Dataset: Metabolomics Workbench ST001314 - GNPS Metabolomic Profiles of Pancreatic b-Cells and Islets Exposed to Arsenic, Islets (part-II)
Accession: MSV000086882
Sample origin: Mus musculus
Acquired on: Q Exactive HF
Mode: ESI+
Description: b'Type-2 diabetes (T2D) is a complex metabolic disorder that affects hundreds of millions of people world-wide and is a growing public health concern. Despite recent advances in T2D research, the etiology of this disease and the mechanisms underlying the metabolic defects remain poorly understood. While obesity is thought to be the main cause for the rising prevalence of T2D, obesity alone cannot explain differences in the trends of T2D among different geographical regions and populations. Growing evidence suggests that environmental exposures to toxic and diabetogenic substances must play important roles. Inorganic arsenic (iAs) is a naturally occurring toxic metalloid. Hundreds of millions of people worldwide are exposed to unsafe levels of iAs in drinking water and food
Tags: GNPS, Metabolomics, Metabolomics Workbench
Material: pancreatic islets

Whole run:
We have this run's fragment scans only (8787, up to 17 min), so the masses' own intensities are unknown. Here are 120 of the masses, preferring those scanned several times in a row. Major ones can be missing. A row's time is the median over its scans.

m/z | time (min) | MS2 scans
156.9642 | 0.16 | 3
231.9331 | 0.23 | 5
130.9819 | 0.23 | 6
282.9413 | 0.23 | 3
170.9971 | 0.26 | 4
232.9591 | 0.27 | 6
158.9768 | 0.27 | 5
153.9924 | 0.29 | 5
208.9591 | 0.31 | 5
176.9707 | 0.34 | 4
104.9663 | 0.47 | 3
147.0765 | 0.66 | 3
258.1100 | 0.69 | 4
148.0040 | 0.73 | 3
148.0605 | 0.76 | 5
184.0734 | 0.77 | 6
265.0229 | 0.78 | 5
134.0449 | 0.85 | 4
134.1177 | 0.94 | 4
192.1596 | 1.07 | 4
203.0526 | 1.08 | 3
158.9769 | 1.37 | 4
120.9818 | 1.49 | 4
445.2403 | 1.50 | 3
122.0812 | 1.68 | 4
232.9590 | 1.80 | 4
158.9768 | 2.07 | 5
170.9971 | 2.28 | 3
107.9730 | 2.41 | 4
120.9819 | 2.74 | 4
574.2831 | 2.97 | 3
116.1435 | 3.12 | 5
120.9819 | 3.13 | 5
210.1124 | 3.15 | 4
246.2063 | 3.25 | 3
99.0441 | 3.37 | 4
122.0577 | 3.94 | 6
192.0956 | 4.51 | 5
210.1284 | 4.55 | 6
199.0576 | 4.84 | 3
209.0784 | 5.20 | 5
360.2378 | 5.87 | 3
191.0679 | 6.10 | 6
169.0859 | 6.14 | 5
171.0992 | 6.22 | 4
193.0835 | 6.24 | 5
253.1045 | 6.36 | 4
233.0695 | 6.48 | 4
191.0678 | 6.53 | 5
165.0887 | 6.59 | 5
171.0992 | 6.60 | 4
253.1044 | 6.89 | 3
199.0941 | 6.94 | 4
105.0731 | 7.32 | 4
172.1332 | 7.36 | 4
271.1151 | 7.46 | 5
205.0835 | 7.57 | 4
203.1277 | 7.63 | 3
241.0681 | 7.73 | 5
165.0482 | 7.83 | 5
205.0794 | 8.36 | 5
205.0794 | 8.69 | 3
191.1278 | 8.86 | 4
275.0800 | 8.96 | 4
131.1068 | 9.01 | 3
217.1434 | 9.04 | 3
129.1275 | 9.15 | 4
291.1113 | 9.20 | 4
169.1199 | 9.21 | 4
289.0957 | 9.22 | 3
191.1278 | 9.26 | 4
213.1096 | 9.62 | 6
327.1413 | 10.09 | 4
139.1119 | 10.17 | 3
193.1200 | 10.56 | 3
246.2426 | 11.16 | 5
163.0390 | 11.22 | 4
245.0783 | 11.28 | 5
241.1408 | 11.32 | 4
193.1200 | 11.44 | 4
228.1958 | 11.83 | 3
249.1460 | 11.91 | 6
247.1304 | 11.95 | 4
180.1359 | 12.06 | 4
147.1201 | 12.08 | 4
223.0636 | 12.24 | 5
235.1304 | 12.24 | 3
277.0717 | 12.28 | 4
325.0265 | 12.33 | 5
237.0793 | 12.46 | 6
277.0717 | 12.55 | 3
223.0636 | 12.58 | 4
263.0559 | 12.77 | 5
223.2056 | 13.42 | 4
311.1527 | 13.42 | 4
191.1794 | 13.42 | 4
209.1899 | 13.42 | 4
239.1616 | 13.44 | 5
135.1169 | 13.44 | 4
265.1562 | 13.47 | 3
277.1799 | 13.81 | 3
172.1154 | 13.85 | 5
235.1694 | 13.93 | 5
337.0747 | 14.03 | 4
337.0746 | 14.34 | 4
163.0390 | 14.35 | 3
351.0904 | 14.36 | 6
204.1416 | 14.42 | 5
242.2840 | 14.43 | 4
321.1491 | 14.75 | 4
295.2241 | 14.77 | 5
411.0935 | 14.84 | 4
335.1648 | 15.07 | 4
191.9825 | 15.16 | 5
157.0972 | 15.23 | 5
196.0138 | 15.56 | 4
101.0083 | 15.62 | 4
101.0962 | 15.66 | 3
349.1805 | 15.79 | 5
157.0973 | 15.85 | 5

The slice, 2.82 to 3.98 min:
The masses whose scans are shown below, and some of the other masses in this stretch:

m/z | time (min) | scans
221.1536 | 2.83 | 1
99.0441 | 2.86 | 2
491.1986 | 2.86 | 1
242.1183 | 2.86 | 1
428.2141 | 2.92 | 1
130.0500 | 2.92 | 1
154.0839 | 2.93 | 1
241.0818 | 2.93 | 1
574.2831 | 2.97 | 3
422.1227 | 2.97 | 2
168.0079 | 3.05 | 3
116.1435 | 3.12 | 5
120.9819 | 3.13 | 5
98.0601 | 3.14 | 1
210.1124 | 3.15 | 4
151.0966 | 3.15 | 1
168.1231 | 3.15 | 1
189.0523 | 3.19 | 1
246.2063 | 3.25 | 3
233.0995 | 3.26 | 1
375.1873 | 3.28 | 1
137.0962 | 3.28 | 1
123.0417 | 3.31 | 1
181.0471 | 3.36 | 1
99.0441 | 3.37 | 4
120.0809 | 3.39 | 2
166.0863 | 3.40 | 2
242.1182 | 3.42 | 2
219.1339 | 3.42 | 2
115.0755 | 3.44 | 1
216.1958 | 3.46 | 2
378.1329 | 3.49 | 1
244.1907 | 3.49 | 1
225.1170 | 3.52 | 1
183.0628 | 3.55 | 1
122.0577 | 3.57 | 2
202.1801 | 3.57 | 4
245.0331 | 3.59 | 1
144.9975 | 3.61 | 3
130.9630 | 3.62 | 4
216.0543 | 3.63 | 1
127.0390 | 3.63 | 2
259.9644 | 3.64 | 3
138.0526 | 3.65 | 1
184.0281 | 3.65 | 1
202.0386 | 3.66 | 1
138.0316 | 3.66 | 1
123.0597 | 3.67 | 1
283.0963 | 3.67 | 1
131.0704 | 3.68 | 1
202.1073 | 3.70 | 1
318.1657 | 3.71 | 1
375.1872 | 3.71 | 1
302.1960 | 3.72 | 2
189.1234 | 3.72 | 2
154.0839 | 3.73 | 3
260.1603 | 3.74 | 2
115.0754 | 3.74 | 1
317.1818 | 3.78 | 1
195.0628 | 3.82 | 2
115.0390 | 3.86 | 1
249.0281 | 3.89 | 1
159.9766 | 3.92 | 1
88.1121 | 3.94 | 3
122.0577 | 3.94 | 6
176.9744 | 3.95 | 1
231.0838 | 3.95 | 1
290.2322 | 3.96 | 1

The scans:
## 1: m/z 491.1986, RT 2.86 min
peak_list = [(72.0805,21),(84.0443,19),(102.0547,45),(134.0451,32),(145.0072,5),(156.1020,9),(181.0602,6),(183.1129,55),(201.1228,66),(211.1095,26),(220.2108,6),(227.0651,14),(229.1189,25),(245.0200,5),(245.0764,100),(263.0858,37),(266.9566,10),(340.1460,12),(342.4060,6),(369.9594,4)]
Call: C19H31N4O11+; most likely C19H30N4O11 as [M+H]+. No structure assigned. Likely class: Polypeptides.
Structure candidates for C19H30N4O11 [M+H]+, most likely first:
CC(C)C(NC(=O)C(N)CCC(=O)O)C(=O)NC(CCC(=O)O)C(=O)NC(CC(=O)O)C(=O)O (in silico): 18%
not listed: 82%
Peak assignments:
m/z 72.0805 C4H10N+
m/z 84.0443 C4H6NO+
m/z 102.0547 C4H8NO2+
m/z 134.0451 C4H8NO4+
m/z 156.1020 C8H14NO2+
m/z 181.0602 C8H9N2O3+
m/z 183.1129 C9H15N2O2+
m/z 201.1228 C9H17N2O3+
m/z 211.1095 C13H13N3+•
m/z 227.0651 C9H11N2O5+
m/z 229.1189 C10H17N2O4+
m/z 245.0764 C9H13N2O6+

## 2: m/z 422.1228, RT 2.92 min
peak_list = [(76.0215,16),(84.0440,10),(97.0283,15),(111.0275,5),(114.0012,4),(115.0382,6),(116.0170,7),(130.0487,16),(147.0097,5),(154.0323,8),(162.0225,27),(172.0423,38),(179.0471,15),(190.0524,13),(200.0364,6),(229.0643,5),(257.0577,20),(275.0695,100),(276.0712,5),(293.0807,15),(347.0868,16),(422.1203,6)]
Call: C15H24N3O9S+; most likely C15H23N3O9S as [M+H]+. No structure assigned. Likely class: Carboxylic acids and derivatives.
Peak assignments:
m/z 76.0215 C2H6NS+
m/z 84.0440 C4H6NO+
m/z 97.0283 C5H5O2+
m/z 114.0012 C4H4NOS+
m/z 115.0382 C5H7O3+
m/z 116.0170 C4H6NOS+
m/z 154.0323 C7H8NOS+
m/z 162.0225 C5H8NO3S+
m/z 172.0423 C7H10NO2S+
m/z 190.0524 C7H12NO3S+
m/z 229.0643 C9H13N2O3S+
m/z 275.0695 C10H15N2O5S+
m/z 293.0807 C10H17N2O6S+
m/z 422.1203 C15H24N3O9S+ precursor

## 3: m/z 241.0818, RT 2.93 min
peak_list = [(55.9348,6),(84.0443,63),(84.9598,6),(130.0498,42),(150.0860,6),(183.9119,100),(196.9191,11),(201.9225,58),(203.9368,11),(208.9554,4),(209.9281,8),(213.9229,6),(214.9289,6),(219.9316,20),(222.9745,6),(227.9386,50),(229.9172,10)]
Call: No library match. No confident formula.

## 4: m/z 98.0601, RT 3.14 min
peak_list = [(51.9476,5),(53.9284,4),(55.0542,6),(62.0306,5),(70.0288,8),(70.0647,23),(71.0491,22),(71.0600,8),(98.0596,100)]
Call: The ion is C5H8NO+.
Structure candidates for C5H7NO [M+H]+, most likely first:
4,5-dimethyloxazole, Cc1ncoc1C: 13%
not listed: 87%
Peak assignments:
m/z 55.0542 C4H7+ (loss of HNCO)
m/z 70.0288 C3H4NO+ (loss of C2H4)
m/z 70.0647 C4H8N+ (loss of CO)
m/z 71.0491 C4H7O+ (loss of HCN)
m/z 98.0596 C5H8NO+ precursor

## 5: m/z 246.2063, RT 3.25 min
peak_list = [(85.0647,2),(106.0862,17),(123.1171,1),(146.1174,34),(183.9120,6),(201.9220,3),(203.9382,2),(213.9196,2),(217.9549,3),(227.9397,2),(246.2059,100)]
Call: C13H28NO3+; most likely C13H27NO3 as [M+H]+. No structure assigned.
Structure candidates for C13H27NO3 [M+H]+, most likely first:
CC(C)(O)CON1C(C)(C)CC(O)CC1(C)C: 18%
CC1(C)CC(O)CC(C)(C)N1CCOCCO (in silico): 11%
CC1(C)CC(O)CC(C)(C)N1C(C)(O)CCO: 5%
not listed: 66%
Peak assignments:
m/z 85.0647 C5H9O+
m/z 106.0862 C4H12NO2+
m/z 123.1171 C9H15+
m/z 146.1174 C7H16NO2+
m/z 246.2059 C13H28NO3+ precursor

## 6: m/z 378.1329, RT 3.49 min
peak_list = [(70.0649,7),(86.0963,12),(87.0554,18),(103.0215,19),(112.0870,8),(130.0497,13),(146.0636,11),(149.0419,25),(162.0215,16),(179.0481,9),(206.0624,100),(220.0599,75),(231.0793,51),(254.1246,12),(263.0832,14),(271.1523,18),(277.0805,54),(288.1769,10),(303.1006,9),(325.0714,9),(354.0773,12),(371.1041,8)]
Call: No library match. No confident formula.

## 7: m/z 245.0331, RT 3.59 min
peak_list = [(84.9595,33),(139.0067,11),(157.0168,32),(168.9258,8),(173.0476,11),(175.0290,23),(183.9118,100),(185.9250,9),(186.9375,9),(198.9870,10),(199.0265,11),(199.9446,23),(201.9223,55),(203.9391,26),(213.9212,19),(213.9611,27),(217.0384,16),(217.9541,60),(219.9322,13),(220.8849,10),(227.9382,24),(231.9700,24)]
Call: Likely inorganic or metal-containing ion.

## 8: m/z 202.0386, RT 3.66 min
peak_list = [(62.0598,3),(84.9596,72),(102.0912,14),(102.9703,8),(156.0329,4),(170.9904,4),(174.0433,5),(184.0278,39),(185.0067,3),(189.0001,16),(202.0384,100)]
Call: Reads as calcium adduct ion (CaC6H12NO4+).

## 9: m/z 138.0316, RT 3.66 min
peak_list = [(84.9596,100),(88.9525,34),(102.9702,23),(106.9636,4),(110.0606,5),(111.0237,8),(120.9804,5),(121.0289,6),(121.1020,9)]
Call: Reads as calcium adduct ion (CaCH10N2O3+).

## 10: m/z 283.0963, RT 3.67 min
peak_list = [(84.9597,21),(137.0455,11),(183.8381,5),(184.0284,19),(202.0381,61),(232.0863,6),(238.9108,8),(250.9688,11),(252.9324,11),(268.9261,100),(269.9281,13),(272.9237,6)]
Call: Reads as calcium adduct ion (CaC11H19N2O4+). This scan alone may not settle the call.

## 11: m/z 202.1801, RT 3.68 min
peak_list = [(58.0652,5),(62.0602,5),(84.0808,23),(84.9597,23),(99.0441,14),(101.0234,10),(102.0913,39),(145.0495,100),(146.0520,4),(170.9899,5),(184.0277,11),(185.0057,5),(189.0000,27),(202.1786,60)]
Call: The ion is C11H24NO2+.

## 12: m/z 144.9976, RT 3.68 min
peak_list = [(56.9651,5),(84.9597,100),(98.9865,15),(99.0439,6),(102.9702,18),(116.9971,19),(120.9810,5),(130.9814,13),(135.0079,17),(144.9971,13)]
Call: Likely inorganic or metal-containing ion.

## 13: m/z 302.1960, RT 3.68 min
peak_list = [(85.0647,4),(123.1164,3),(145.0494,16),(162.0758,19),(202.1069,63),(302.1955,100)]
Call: [M+H]+ of C15H27NO5, probably CC1(C)CC(O)CC(C)(C)N1CCOC(=O)CCC(=O)O.
Structure candidates for C15H27NO5 [M+H]+, most likely first:
CC1(C)CC(O)CC(C)(C)N1CCOC(=O)CCC(=O)O: 73%
not listed: 27%
Peak assignments:
m/z 85.0647 C5H9O+
m/z 123.1164 C9H15+
m/z 145.0494 C6H9O4+ from *CCOC(=O)CCC(=O)O
m/z 162.0758 C6H12NO4+
m/z 202.1069 C9H16NO4+
m/z 302.1955 C15H28NO5+ precursor

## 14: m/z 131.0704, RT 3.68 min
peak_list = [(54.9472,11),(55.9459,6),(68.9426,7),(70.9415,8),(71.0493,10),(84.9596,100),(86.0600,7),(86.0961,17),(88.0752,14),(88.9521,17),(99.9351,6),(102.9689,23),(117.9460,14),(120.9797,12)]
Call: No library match. No confident formula.

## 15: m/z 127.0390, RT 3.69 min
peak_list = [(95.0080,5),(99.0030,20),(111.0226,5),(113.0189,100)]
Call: Best ion formula, uncertain: C6H7O3+. Some main peaks are unassigned, so the spectrum may be mixed.

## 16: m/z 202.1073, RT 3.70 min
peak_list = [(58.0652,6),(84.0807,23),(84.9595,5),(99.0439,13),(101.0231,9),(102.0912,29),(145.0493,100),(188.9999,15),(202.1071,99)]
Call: Best ion formula, uncertain: C9H16NO4+.
Peak assignments:
m/z 58.0652 C3H8N+
m/z 84.0807 C5H10N+
m/z 99.0439 C5H7O2+
m/z 101.0231 C4H5O3+
m/z 102.0912 C5H12NO+
m/z 145.0493 C6H9O4+ (loss of C3H7N)
m/z 202.1071 C9H16NO4+ precursor

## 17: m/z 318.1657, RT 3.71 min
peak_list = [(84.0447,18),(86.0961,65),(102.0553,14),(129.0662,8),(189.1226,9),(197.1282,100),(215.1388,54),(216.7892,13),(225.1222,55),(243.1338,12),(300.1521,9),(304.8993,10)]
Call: Tentatively Glu-Leu-Gly, CC(C)CC(NC(=O)C(N)CCC(=O)O)C(=O)NCC(=O)O or a related isomer (C13H23N3O6, [M+H]+). Likely class: Polypeptides.
Structure candidates for C13H23N3O6 [M+H]+, most likely first:
Glu-Leu-Gly, CC(C)CC(NC(=O)C(N)CCC(=O)O)C(=O)NCC(=O)O: 39%
not listed: 61%
Peak assignments:
m/z 84.0447 C4H6NO+
m/z 86.0961 C5H12N+
m/z 102.0553 C4H8NO2+
m/z 129.0662 C5H9N2O2+
m/z 189.1226 C8H17N2O3+
m/z 197.1282 C10H17N2O2+
m/z 215.1388 C10H19N2O3+
m/z 225.1222 C11H17N2O3+ (loss of C2H7NO3)
m/z 243.1338 C11H19N2O4+ (loss of C2H5NO2)

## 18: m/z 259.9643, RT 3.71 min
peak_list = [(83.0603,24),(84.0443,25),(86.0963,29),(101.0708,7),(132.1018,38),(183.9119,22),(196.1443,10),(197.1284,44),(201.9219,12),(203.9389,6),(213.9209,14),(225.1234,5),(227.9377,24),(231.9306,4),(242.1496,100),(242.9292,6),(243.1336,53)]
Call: Likely inorganic or metal-containing ion. This scan alone may not settle the call.

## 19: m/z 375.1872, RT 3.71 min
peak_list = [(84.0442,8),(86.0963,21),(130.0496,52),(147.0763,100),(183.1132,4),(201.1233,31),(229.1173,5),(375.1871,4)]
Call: Tentatively Leu-Asp-Gln, CC(C)CC(N)C(=O)NC(CC(=O)O)C(=O)NC(CCC(N)=O)C(=O)O or a related isomer (C15H26N4O7, [M+H]+).
Peak assignments:
m/z 84.0442 C4H6NO+
m/z 86.0963 C5H12N+
m/z 130.0496 C5H8NO3+
m/z 147.0763 C5H11N2O3+
m/z 183.1132 C9H15N2O2+
m/z 201.1233 C9H17N2O3+
m/z 229.1173 C10H17N2O4+
m/z 375.1871 C15H27N4O7+ precursor

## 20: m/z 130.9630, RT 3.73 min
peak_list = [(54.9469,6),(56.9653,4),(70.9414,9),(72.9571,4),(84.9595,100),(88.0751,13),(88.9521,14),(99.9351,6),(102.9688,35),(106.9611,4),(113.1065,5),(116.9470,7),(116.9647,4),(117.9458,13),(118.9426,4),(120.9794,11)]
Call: Likely inorganic or metal-containing ion.

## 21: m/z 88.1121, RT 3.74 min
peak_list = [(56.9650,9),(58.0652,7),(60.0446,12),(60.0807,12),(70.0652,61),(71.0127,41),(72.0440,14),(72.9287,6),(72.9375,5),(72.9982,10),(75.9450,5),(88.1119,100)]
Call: C5H14N+; most likely C5H13N as [M+H]+. No structure assigned.

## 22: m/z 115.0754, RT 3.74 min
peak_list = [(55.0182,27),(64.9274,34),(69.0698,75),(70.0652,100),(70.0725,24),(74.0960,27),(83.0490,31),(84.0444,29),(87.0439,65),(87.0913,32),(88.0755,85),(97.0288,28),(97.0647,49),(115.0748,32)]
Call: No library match. No confident formula. Losses from the precursor: H2O to 97.0647, C2H4 to 87.0439, CH4O to 83.0490, CH2O2 to 69.0698.

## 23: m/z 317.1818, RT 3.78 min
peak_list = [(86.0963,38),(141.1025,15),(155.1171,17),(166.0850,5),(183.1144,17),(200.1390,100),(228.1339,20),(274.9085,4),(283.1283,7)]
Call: C13H25N4O5+; most likely C13H24N4O5 as [M+H]+. No structure assigned.
Peak assignments:
m/z 86.0963 C5H12N+
m/z 141.1025 C7H13N2O+
m/z 155.1171 C8H15N2O+
m/z 200.1390 C9H18N3O2+
m/z 228.1339 C10H18N3O3+ (loss of C3H7NO2)

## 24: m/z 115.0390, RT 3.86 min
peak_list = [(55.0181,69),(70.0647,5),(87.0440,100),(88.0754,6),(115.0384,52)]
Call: The ion is C5H7O3+.
Structure candidates for C5H8O4 [M+H-H2O]+, most likely first:
Glutaric acid, O=C(O)CCCC(=O)O: 18%
4-Methoxy-4-oxobutanoic acid, COC(=O)CCC(=O)O: 5%
not listed: 77%
Peak assignments:
m/z 55.0181 C3H3O+ (loss of C2H4O2)
m/z 87.0440 C4H7O2+ (loss of CO)
m/z 115.0384 C5H7O3+ precursor

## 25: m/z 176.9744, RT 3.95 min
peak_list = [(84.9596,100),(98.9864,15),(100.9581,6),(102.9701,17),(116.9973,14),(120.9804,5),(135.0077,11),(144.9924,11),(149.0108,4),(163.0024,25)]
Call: Likely inorganic or metal-containing ion.

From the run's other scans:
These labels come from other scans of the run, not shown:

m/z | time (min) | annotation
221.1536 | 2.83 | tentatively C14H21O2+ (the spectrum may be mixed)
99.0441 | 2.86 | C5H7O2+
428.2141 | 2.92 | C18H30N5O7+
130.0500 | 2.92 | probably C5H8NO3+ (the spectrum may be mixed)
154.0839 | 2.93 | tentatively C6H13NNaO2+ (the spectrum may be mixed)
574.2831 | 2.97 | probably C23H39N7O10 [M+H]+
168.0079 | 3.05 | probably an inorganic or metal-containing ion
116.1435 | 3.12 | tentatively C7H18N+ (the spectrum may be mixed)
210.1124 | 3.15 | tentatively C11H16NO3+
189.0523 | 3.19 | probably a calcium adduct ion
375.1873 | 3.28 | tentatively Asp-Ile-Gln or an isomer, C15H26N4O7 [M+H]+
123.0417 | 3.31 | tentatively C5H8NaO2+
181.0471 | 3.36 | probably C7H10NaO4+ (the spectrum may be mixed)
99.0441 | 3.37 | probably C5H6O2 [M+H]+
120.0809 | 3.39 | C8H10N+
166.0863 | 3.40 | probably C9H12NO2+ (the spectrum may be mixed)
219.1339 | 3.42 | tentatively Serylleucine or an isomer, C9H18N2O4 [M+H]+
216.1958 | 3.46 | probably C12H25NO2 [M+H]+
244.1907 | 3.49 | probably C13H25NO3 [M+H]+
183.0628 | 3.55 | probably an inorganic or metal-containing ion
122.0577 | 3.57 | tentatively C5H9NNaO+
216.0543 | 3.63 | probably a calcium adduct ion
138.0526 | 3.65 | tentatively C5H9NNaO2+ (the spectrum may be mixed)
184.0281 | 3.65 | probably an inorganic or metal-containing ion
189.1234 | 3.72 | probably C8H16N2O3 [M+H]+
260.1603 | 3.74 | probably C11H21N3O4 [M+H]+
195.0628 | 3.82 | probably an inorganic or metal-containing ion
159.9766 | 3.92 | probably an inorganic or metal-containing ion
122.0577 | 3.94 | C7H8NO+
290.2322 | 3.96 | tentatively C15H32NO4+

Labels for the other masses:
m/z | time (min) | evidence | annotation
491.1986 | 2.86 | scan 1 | probably C19H30N4O11 [M+H]+
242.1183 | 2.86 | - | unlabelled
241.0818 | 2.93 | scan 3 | unlabelled
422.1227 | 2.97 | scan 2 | probably C15H23N3O9S [M+H]+
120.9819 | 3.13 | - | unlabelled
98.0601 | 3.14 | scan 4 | C5H8NO+
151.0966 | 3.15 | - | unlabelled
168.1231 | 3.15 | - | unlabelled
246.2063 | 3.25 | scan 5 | probably C13H27NO3 [M+H]+
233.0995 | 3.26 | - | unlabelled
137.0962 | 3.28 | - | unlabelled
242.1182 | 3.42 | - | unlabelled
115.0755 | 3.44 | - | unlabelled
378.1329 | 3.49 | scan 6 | unlabelled
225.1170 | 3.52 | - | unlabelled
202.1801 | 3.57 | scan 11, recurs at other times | probably C11H24NO2+ (perhaps background, or a peak's tail)
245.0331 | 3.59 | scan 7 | probably an inorganic or metal-containing ion
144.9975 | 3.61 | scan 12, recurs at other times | probably an inorganic or metal-containing ion (perhaps background, or a peak's tail)
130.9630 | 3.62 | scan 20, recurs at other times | probably an inorganic or metal-containing ion (perhaps background, or a peak's tail)
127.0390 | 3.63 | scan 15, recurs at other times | tentatively C6H7O3+ (the spectrum may be mixed) (perhaps background, or a peak's tail)
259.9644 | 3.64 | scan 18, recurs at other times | probably an inorganic or metal-containing ion (perhaps background, or a peak's tail)
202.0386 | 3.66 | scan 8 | probably a calcium adduct ion
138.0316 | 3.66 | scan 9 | probably a calcium adduct ion
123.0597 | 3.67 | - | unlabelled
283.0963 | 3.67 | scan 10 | probably a calcium adduct ion
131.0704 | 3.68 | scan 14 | unlabelled
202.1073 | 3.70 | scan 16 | tentatively C9H16NO4+
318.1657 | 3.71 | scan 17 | tentatively Glu-Leu-Gly or an isomer, C13H23N3O6 [M+H]+
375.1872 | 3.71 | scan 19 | tentatively Leu-Asp-Gln or an isomer, C15H26N4O7 [M+H]+
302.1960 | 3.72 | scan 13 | likely CC1(C)CC(O)CC(C)(C)N1CCOC(=O)CCC(=O)O, C15H27NO5 [M+H]+, usually a lab contaminant
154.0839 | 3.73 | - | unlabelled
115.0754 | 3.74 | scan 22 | unlabelled
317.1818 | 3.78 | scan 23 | probably C13H24N4O5 [M+H]+
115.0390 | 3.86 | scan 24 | C5H7O3+
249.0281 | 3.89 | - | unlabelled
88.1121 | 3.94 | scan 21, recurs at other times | probably C5H13N [M+H]+ (perhaps background, or a peak's tail)
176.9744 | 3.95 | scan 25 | probably an inorganic or metal-containing ion
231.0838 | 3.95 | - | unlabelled